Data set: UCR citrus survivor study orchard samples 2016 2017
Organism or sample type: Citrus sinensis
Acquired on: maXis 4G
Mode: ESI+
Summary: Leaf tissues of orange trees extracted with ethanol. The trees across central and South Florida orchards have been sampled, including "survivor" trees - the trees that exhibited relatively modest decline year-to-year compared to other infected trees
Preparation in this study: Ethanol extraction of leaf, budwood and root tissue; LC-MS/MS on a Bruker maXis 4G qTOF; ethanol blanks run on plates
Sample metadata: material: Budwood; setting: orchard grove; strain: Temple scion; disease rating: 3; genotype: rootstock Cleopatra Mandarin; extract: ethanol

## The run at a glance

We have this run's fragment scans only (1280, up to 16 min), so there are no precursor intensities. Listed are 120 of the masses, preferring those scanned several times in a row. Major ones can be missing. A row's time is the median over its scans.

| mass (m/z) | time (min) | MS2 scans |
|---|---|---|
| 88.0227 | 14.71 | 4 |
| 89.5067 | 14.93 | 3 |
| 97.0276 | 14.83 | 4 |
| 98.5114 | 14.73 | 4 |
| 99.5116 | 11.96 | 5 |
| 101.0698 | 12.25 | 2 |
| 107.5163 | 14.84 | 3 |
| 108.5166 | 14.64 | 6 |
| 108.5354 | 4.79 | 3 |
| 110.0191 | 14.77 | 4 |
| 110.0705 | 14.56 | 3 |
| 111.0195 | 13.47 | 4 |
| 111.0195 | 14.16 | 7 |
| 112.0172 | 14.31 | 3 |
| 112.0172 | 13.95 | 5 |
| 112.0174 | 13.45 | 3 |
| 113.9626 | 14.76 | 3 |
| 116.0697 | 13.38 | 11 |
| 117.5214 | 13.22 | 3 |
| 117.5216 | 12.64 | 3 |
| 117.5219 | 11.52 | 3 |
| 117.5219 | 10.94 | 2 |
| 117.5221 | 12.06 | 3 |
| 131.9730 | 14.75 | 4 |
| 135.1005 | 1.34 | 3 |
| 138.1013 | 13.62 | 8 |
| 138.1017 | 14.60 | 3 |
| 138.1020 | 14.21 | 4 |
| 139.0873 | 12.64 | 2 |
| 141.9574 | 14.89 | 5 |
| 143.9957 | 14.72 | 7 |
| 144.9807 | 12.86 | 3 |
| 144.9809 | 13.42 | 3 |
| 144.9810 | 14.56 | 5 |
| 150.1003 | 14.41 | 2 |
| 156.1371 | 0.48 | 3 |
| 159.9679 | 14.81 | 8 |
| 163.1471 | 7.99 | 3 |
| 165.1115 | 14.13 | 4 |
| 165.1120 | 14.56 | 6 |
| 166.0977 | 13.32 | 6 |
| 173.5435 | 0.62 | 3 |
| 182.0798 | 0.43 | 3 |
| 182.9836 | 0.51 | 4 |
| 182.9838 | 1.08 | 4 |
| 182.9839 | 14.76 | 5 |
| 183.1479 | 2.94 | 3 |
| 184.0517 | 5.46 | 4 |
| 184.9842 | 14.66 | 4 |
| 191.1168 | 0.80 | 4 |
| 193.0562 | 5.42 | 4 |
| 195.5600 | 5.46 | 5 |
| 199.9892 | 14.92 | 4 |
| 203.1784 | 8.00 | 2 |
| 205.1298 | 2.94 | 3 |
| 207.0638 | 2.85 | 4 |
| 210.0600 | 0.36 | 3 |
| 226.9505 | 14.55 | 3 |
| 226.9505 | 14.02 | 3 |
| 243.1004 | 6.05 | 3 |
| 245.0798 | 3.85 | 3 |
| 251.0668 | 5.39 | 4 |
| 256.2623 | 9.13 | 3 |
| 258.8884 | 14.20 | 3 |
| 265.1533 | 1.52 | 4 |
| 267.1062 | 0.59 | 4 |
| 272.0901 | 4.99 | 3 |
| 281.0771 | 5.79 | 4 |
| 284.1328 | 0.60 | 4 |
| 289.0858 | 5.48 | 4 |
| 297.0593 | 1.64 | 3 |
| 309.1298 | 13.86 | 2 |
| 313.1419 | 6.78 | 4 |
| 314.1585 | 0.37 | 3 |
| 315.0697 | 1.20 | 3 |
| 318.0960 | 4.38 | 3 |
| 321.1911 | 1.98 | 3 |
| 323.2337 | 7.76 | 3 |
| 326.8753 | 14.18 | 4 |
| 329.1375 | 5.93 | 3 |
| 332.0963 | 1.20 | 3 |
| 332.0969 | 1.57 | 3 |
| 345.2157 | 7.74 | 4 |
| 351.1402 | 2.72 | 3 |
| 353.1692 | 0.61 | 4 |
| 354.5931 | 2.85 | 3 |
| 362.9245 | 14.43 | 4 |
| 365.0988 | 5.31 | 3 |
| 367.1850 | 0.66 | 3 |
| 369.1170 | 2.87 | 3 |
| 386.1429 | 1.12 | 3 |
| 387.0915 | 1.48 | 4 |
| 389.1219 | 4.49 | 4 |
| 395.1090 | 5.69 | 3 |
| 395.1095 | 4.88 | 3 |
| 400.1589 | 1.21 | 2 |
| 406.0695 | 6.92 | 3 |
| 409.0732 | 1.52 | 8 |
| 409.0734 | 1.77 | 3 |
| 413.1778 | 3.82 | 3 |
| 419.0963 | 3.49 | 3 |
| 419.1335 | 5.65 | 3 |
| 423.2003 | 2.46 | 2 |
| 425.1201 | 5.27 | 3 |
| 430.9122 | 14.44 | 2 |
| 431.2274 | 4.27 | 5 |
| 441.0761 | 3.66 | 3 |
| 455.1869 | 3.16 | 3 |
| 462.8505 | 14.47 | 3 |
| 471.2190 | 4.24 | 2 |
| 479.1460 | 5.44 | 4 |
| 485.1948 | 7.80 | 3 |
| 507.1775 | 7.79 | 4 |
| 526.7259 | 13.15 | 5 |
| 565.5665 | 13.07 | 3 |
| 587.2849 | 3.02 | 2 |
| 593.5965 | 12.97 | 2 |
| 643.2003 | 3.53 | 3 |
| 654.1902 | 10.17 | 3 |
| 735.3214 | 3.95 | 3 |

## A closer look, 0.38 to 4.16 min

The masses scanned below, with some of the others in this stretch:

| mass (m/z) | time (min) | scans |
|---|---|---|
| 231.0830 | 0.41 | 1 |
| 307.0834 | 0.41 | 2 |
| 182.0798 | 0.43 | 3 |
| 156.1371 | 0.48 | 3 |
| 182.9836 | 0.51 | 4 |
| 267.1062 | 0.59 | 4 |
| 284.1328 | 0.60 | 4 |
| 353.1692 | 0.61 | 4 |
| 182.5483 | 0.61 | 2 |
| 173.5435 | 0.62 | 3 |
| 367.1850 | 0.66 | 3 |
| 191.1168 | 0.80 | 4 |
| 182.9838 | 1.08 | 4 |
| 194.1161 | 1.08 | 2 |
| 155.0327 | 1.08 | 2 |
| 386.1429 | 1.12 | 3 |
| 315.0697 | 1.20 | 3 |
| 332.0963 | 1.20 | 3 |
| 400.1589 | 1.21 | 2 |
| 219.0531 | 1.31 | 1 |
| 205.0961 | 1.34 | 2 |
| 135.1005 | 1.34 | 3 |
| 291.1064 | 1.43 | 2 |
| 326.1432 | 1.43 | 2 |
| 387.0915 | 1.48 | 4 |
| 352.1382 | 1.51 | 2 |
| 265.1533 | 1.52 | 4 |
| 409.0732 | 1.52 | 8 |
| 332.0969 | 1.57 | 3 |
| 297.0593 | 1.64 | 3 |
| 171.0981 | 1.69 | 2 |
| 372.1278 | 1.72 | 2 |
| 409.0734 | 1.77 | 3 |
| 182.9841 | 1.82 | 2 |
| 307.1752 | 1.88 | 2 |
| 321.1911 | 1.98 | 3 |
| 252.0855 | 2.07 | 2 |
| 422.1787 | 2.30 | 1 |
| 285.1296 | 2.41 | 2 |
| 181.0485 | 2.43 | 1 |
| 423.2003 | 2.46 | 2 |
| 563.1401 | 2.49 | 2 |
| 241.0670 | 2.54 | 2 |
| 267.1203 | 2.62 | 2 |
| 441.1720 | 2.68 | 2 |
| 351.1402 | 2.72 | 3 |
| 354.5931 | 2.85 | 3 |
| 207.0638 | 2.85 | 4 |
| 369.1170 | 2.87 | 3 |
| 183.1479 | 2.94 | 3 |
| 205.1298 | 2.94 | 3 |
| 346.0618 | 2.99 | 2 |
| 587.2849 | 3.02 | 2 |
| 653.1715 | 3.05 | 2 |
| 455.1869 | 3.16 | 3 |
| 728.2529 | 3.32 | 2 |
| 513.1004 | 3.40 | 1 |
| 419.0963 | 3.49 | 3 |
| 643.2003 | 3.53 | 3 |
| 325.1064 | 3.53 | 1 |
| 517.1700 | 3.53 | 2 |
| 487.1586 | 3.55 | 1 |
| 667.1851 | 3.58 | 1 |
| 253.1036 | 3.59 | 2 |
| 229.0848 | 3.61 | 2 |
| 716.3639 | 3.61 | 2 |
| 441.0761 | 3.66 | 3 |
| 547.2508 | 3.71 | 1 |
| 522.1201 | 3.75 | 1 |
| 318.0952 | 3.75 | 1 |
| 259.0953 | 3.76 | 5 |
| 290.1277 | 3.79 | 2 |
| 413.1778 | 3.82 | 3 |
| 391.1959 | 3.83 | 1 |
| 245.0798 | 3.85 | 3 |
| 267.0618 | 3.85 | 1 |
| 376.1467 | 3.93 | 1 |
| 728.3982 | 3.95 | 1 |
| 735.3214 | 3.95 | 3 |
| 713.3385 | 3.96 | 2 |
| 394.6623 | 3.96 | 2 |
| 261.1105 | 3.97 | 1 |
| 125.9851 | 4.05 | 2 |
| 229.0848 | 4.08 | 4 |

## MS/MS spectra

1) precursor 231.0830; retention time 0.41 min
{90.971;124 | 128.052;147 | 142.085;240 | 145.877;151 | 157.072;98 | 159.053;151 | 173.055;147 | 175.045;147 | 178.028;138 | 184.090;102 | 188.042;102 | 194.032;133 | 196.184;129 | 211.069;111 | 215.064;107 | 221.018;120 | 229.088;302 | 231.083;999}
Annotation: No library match. No confident formula. Fragments with one fitting formula: 173.055 C6H9N2O4+.

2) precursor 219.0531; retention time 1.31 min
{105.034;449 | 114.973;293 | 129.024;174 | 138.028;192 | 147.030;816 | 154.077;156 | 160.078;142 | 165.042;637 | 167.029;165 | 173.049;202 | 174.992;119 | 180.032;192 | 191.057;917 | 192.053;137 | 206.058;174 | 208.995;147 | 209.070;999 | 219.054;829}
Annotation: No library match. No confident formula. Mass differences fit CO to 191.057.

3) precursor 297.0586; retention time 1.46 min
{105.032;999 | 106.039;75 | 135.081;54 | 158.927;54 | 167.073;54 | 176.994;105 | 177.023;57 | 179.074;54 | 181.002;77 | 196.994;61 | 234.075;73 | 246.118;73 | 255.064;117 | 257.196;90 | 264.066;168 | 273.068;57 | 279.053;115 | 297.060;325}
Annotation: Best ion formula, uncertain: C13H13O8+. A better scan would help confirm this.
Annotated peaks: 105.032: C7H5O+; 135.081: C9H11O+; 297.060: precursor

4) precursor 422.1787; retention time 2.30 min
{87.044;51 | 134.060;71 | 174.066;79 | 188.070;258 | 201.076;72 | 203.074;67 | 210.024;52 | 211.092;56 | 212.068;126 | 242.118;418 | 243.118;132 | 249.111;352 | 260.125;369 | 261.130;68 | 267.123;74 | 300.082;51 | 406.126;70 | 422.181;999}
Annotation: Likely formula C21H27NO8 ([M+H]+, ion C21H28NO8+). A better scan would help confirm this.
Possible structures for C21H27NO8 [M+H]+ (probability): COc1c2c(nc3ccccc13)OC(C)(C)C(OC1OC(CO)C(O)C(O)C1O)C2 (in silico) (0.10); other (0.90)
Annotated peaks: 87.044: C4H7O2+; 134.060: C8H8NO+; 188.070: C11H10NO2+; 201.076: C9H13O5+; 210.024: C5H8NO8+; 242.118: C15H16NO2+; 243.118: C19H15+; 249.111: C14H17O4+; 267.123: C14H19O5+; 422.181: precursor

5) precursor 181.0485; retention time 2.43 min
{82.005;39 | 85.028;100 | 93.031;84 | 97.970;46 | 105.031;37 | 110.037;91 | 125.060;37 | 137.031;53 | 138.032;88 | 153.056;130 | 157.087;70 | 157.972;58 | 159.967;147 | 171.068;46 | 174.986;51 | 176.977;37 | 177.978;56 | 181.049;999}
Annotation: Best ion formula, uncertain: C9H9O4+. A better scan would help confirm this.

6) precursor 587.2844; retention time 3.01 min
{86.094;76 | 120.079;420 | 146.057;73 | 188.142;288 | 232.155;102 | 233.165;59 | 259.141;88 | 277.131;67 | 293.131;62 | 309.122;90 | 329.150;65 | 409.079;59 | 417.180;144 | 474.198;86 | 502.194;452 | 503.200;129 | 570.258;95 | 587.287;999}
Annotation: Likely formula C33H38N4O6 ([M+H]+, ion C33H39N4O6+). Likely class: Carboxylic acids and derivatives.
Annotated peaks: 188.142: C13H18N+; 232.155: C11H22NO4+; 233.165: C14H21N2O+; 259.141: C10H19N4O4+; 309.122: C18H17N2O3+; 474.198: C27H28N3O5+; 502.194: C28H28N3O6+; 570.258: C33H36N3O6+; 587.287: precursor

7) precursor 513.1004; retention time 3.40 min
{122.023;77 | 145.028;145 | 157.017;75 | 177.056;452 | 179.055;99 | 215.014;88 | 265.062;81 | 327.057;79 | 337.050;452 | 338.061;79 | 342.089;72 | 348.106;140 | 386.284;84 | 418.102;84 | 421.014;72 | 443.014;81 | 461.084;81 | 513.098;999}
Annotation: Best ion formula, uncertain: C23H22NaO12+.
Annotated peaks: 145.028: C9H5O2+; 177.056: C10H9O3+; 179.055: C6H11O6+; 265.062: C18H10NaO+; 327.057: C10H15O12+; 513.098: precursor

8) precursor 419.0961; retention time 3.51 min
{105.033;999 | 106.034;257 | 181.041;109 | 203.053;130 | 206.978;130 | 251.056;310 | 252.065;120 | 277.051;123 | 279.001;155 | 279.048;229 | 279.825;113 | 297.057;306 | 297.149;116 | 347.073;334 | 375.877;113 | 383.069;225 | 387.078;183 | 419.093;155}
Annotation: Best ion formula, uncertain: C20H19O10+.
Annotated peaks: 105.033: C7H5O+; 203.053: C8H11O6+; 206.978: C5H3O9+; 251.056: C12H11O6+; 277.051: C17H9O4+; 279.048: C13H11O7+; 347.073: C17H15O8+; 419.093: precursor

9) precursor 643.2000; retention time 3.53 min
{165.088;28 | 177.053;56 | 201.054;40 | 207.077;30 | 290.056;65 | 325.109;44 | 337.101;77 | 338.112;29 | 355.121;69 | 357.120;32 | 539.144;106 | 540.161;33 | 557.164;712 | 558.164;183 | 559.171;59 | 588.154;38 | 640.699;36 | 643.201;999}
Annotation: Tentatively COc1cc(C2Oc3c(OC)cc(C=CC(=O)OCC4OC(OC(C)(C)C(=O)O)C(O)C(O)C4O)cc3C2CO)ccc1O or a related isomer (C30H36O14, [M+Na]+). Likely class: 2-arylbenzofuran flavonoids.
Annotated peaks: 201.054: C12H9O3+; 207.077: C13H12NaO+; 357.120: C16H21O9+; 539.144: C24H27O14+; 643.201: precursor

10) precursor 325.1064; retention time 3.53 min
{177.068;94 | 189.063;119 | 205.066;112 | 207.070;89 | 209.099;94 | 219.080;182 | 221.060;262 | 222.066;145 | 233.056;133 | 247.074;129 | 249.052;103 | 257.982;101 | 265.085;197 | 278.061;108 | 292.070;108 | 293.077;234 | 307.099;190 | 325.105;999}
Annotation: Composition C19H17O5+; not identified further. May be an in-source fragment.

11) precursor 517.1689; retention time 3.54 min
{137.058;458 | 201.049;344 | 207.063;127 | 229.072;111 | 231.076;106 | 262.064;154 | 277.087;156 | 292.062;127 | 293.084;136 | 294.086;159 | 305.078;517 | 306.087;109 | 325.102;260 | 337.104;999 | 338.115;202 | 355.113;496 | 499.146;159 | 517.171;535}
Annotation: Best ion formula, uncertain: C26H29O11+.
Annotated peaks: 207.063: C11H11O4+; 229.072: C10H13O6+; 277.087: C18H13O3+; 293.084: C11H17O9+; 305.078: C19H13O4+; 337.104: C20H17O5+; 517.171: precursor

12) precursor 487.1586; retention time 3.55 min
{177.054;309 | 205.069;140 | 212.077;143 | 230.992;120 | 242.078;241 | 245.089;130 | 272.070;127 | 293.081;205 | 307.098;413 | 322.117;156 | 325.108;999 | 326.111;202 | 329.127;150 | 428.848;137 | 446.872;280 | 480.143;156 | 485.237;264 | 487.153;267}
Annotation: Composition C25H27O10+; not identified further. A better scan would help confirm this.
Annotated peaks: 177.054: C10H9O3+; 205.069: C8H13O6+; 293.081: C18H13O4+; 307.098: C19H15O4+; 325.108: C19H17O5+

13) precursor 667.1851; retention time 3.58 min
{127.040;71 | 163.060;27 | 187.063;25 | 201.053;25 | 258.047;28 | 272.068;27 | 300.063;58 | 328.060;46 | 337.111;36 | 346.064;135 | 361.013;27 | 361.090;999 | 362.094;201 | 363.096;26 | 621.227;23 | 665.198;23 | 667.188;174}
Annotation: Likely formula C30H34O17 ([M+H]+, ion C30H35O17+). Likely class: Flavonoids.
Possible structures for C30H34O17 [M+H]+ (probability): COc1cc(-c2cc(=O)c3c(O)c(OC)c(OC4OC(COC(=O)CC(C)(O)CC(=O)O)C(O)C(O)C4O)c(OC)c3o2)ccc1O (0.13); COc1cc(-c2cc(=O)c3c(O)c(OC)c(O)c(OC)c3o2)ccc1OC1OC(COC(=O)CC(C)(O)CC(=O)O)C(O)C(O)C1O (0.09); COc1cc(-c2cc(=O)c3c(O)c(OC)c(OC4OC(COC(=O)CC(C)(O)CC(=O)O)C(O)C(O)C4O)cc3o2)cc(OC)c1O (in silico) (0.07); other (0.71)
Annotated peaks: 127.040: C6H7O3+; 361.090: C18H17O8+; 667.188: precursor

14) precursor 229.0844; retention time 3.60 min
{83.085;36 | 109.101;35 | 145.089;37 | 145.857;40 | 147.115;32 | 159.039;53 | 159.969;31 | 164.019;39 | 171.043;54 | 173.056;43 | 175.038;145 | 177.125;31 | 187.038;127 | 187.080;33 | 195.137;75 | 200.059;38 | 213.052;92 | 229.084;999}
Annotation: Best ion formula, uncertain: C14H13O3+.

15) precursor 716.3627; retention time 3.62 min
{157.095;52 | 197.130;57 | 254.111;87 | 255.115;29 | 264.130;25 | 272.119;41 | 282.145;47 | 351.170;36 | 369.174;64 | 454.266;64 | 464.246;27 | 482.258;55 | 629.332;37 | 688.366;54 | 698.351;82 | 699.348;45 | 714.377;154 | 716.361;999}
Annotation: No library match. No confident formula. Mass differences fit H2O to 698.351, CO to 688.366.

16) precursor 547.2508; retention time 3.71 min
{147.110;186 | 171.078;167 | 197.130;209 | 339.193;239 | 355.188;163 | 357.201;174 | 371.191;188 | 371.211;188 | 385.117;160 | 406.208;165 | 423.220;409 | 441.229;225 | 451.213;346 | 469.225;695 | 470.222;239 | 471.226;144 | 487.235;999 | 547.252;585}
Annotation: Best ion formula, uncertain: C29H39O10+. A better scan would help confirm this.
Annotated peaks: 339.193: C22H27O3+; 355.188: C22H27O4+; 371.191: C15H31O10+; 441.229: C26H33O6+; 451.213: C27H31O6+; 469.225: C27H33O7+; 471.226: C23H35O10+; 487.235: C27H35O8+; 547.252: precursor

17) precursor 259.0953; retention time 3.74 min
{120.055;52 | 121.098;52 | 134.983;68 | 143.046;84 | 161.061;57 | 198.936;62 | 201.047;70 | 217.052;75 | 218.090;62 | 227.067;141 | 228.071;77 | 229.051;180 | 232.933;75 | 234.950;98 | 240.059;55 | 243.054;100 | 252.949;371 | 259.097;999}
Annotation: Composition C15H15O4+; not identified further. A better scan would help confirm this.

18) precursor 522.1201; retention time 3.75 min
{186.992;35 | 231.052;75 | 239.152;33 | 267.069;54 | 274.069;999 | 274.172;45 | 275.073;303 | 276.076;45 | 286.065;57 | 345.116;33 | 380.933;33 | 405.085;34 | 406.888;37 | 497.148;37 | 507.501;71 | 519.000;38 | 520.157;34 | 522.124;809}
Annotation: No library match. Formula candidates: C27H24NO8S+ 0.09.

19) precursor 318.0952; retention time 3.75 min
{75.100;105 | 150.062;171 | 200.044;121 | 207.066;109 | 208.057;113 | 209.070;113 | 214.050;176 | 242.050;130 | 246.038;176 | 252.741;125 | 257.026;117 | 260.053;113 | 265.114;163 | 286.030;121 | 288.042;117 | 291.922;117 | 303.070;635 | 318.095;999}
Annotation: Best ion formula, uncertain: C16H16NO6+. A better scan would help confirm this. Some main peaks are unassigned, so the spectrum may be mixed.

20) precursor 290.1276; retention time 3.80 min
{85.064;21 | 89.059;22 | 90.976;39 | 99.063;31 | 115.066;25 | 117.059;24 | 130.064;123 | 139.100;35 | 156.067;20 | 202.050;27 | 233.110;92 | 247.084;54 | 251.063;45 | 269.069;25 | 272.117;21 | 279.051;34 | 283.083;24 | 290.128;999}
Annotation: Best ion formula, uncertain: C18H16N3O+. A better scan would help confirm this.

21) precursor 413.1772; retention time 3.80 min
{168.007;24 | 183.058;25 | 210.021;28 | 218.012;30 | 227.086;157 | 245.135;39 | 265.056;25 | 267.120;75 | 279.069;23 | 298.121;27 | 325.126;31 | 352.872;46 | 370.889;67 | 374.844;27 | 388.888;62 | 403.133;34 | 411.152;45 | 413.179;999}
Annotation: Best ion formula, uncertain: C20H29O9+. A better scan would help confirm this.

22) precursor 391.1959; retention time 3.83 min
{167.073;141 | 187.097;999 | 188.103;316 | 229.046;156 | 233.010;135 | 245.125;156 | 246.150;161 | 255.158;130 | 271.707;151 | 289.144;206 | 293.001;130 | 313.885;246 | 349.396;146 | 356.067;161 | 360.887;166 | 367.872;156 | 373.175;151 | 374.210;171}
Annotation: Composition C18H31O9+; not identified further. A better scan would help confirm this. Some main peaks are unassigned, so the spectrum may be mixed.

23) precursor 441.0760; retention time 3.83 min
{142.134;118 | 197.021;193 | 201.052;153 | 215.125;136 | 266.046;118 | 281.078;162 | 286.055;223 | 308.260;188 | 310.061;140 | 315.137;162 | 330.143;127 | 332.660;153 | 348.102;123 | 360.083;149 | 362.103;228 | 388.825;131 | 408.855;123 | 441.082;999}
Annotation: Best ion formula, uncertain: C20H18NaO10+. A better scan would help confirm this.

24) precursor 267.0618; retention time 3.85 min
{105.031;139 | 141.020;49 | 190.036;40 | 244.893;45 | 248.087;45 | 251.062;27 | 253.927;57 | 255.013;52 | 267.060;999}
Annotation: Composition C14H12NaO4+; not identified further. This ion alone may not settle the call.

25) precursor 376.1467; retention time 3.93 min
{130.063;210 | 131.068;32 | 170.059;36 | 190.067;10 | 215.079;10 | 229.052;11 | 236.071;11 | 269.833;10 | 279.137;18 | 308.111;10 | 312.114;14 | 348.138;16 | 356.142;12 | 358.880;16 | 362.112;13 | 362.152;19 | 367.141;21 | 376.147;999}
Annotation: Likely formula C18H21N3O6 ([M+H]+, ion C18H22N3O6+). A better scan would help confirm this.
Possible structures for C18H21N3O6 [M+H]+ (probability): CC(NC(=O)CCC(NC(=O)Cc1c[nH]c2ccccc12)C(=O)O)C(=O)O (in silico) (0.08); CCOC(=O)C(NC(=O)C(Cc1c[nH]c2ccccc12)=NO)C(=O)OCC (0.03); other (0.89)
Annotated peaks: 170.059: C11H8NO+; 236.071: C15H10NO2+; 308.111: C15H18NO6+; 376.147: precursor

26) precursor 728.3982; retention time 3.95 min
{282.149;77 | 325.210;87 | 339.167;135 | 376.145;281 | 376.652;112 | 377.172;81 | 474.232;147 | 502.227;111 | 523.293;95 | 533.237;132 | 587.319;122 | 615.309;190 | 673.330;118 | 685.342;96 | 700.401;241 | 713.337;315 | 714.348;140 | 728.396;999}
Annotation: Best ion formula, uncertain: C36H54N7O9+.
Possible structures for C36H53N7O9 [M+H]+ (probability): CC(C)CC1NC(=O)C(Cc2ccc(O)cc2)NC(=O)CNC(=O)C(CO)NC(=O)C2CCCN2C(=O)C2CCCN2C(=O)C(CC(C)C)NC1=O (0.20); Citrusin III, CC(C)CC1NC(=O)C2CCCN2C(=O)C(CO)NC(=O)CNC(=O)C(Cc2ccc(O)cc2)NC(=O)C2CCCN2C(=O)C(CC(C)C)NC1=O (0.11); other (0.69)
Annotated peaks: 282.149: C18H20NO2+; 533.237: C24H33N6O8+; 615.309: C30H43N6O8+; 700.401: C35H54N7O8+; 728.396: precursor

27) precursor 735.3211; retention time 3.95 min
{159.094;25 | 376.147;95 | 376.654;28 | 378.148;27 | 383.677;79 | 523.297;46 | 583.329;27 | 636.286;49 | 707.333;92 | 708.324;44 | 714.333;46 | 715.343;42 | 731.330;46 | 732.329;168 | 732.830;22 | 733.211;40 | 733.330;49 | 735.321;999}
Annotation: Best ion formula, uncertain: C37H44N8NaO7+. A better scan would help confirm this.

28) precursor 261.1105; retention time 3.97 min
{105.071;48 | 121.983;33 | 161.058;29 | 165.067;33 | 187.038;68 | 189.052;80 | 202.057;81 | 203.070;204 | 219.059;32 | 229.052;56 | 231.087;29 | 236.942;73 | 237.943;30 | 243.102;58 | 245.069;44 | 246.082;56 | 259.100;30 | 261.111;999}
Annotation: Composition C15H17O4+; not identified further. A better scan would help confirm this.

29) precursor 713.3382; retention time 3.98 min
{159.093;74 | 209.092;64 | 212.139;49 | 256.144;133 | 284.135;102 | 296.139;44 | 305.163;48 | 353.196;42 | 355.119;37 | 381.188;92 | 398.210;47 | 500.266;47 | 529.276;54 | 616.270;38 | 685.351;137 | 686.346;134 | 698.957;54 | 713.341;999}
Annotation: Likely formula C37H44N8O7 ([M+H]+, ion C37H45N8O7+). Likely class: Carboxylic acids and derivatives. A better scan would help confirm this.
Possible structures for C37H44N8O7 [M+H]+ (probability): CC1NC(=O)CNC(=O)CNC(=O)C(Cc2ccccc2)NC(=O)C(Cc2c[nH]c3ccccc23)NC(=O)C2CCCN2C(=O)C2CCCN2C1=O (in silico) (0.19); other (0.81)
Annotated peaks: 159.093: C10H11N2+; 209.092: C10H13N2O3+; 212.139: C10H18N3O2+; 256.144: C15H18N3O+; 284.135: C11H18N5O4+; 296.139: C17H18N3O2+; 616.270: C35H34N7O4+; 685.351: C36H45N8O6+; 713.341: precursor

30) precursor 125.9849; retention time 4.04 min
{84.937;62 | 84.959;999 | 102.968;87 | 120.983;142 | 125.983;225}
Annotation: Reads as calcium adduct ion (CaC3H4NO2+).

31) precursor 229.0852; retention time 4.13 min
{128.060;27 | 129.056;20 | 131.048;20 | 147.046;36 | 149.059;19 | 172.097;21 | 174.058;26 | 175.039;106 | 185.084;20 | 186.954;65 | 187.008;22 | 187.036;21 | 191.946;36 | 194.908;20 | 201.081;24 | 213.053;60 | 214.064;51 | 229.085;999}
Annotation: Best ion formula, uncertain: C14H13O3+.

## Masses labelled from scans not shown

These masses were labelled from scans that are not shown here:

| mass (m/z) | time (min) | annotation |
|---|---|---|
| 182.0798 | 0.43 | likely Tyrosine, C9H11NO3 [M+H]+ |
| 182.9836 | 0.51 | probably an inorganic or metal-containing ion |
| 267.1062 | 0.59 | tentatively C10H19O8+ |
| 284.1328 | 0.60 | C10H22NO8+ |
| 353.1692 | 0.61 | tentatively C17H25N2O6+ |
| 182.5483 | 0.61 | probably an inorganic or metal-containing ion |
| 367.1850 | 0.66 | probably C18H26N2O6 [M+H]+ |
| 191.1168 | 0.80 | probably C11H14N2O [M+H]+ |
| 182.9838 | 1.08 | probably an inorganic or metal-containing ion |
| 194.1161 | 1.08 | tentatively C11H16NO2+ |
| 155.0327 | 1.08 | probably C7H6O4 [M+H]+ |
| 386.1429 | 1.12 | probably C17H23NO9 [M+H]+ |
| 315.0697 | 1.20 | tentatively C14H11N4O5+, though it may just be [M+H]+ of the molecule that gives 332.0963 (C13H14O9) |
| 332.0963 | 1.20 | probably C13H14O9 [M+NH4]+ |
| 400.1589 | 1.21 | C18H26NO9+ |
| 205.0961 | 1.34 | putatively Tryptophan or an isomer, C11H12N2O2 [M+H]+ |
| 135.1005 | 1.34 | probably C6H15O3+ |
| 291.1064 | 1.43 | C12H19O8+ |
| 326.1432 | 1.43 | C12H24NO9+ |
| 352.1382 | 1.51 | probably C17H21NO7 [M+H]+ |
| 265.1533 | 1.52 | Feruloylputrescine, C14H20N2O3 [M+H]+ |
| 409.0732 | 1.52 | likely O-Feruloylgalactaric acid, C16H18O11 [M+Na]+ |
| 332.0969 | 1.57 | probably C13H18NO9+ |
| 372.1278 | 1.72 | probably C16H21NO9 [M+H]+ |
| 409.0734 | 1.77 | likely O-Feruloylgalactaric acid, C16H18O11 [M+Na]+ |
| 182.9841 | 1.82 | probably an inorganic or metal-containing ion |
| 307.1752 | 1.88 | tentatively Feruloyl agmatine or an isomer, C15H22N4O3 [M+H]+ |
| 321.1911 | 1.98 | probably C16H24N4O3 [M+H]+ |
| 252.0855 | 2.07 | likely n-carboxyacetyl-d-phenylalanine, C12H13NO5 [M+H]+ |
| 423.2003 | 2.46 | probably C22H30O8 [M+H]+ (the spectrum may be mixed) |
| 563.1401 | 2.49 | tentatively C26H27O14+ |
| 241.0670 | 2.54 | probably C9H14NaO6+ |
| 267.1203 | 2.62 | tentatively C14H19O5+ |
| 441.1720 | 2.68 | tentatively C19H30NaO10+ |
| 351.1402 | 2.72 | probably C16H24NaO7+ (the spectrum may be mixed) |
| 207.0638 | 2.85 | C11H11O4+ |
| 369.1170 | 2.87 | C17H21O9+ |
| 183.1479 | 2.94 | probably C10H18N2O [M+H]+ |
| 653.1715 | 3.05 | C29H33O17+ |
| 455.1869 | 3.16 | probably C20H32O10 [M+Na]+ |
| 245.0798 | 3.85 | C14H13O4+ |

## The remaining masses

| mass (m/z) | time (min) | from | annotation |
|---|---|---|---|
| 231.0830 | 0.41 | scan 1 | unassigned |
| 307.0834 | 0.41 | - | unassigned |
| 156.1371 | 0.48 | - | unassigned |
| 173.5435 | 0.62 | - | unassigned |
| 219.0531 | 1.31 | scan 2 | unassigned |
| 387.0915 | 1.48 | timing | probably [M+H]+ of the molecule that gives 409.0732 (likely O-Feruloylgalactaric acid) |
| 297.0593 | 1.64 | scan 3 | tentatively C13H13O8+ |
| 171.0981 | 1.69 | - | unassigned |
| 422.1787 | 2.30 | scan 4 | probably C21H27NO8 [M+H]+ |
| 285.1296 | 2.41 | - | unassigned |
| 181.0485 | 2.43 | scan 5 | tentatively C9H9O4+ |
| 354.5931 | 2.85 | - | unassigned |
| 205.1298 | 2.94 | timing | probably [M+Na]+ of the molecule that gives 183.1479 (C10H18N2O) |
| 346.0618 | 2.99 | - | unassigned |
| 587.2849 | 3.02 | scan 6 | probably C33H38N4O6 [M+H]+ |
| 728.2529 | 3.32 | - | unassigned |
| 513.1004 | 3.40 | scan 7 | tentatively C23H22NaO12+ |
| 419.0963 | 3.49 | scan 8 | tentatively C20H19O10+ |
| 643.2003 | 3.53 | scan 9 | tentatively COc1cc(C2Oc3c(OC)cc(C=CC(=O)OCC4OC(OC(C)(C)C(=O)O)C(O)C(O)C4O)cc3C2CO)ccc1O or an isomer, C30H36O14 [M+Na]+ |
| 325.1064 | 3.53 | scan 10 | probably C19H17O5+ |
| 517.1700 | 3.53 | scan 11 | tentatively C26H29O11+ |
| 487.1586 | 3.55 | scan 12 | probably C25H27O10+ |
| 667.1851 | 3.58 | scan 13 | probably C30H34O17 [M+H]+ |
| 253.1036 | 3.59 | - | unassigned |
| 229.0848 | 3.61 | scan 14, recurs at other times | tentatively C14H13O3+ (perhaps background, or a peak's tail) |
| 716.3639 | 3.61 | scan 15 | unassigned |
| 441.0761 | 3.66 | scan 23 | tentatively C20H18NaO10+ |
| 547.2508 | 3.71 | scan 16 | tentatively C29H39O10+ |
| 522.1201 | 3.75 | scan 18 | unassigned |
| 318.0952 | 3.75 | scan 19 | tentatively C16H16NO6+ (the spectrum may be mixed) |
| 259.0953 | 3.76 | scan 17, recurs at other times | probably C15H15O4+ (perhaps background, or a peak's tail) |
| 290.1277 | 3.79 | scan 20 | tentatively C18H16N3O+ |
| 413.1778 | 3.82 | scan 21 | tentatively C20H29O9+ |
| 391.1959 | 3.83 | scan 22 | probably C18H31O9+ (the spectrum may be mixed) |
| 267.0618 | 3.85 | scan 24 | probably C14H12NaO4+ |
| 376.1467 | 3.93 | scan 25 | probably C18H21N3O6 [M+H]+ |
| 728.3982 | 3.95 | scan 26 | tentatively C36H54N7O9+ |
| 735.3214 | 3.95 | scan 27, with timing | probably [M+Na]+ of the molecule that gives 713.3385 (C37H44N8O7) |
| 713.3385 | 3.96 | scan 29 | probably C37H44N8O7 [M+H]+ |
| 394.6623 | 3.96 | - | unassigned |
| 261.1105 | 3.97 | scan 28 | probably C15H17O4+ |
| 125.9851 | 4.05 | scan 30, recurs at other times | probably a calcium adduct ion (perhaps background, or a peak's tail) |
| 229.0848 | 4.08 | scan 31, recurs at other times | tentatively C14H13O3+ (perhaps background, or a peak's tail) |

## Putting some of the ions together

- At 1.52 min, 2 masses probably come from one molecule, likely O-Feruloylgalactaric acid (C16H18O11): 409.0732 [M+Na]+ and 387.0915 [M+H]+.
- At 2.94 min, 2 masses probably come from one molecule, C10H18N2O: 183.1479 [M+H]+ and 205.1298 [M+Na]+.
- At 3.96 min, 2 masses probably come from one molecule, C37H44N8O7: 713.3385 [M+H]+ and 735.3214 [M+Na]+.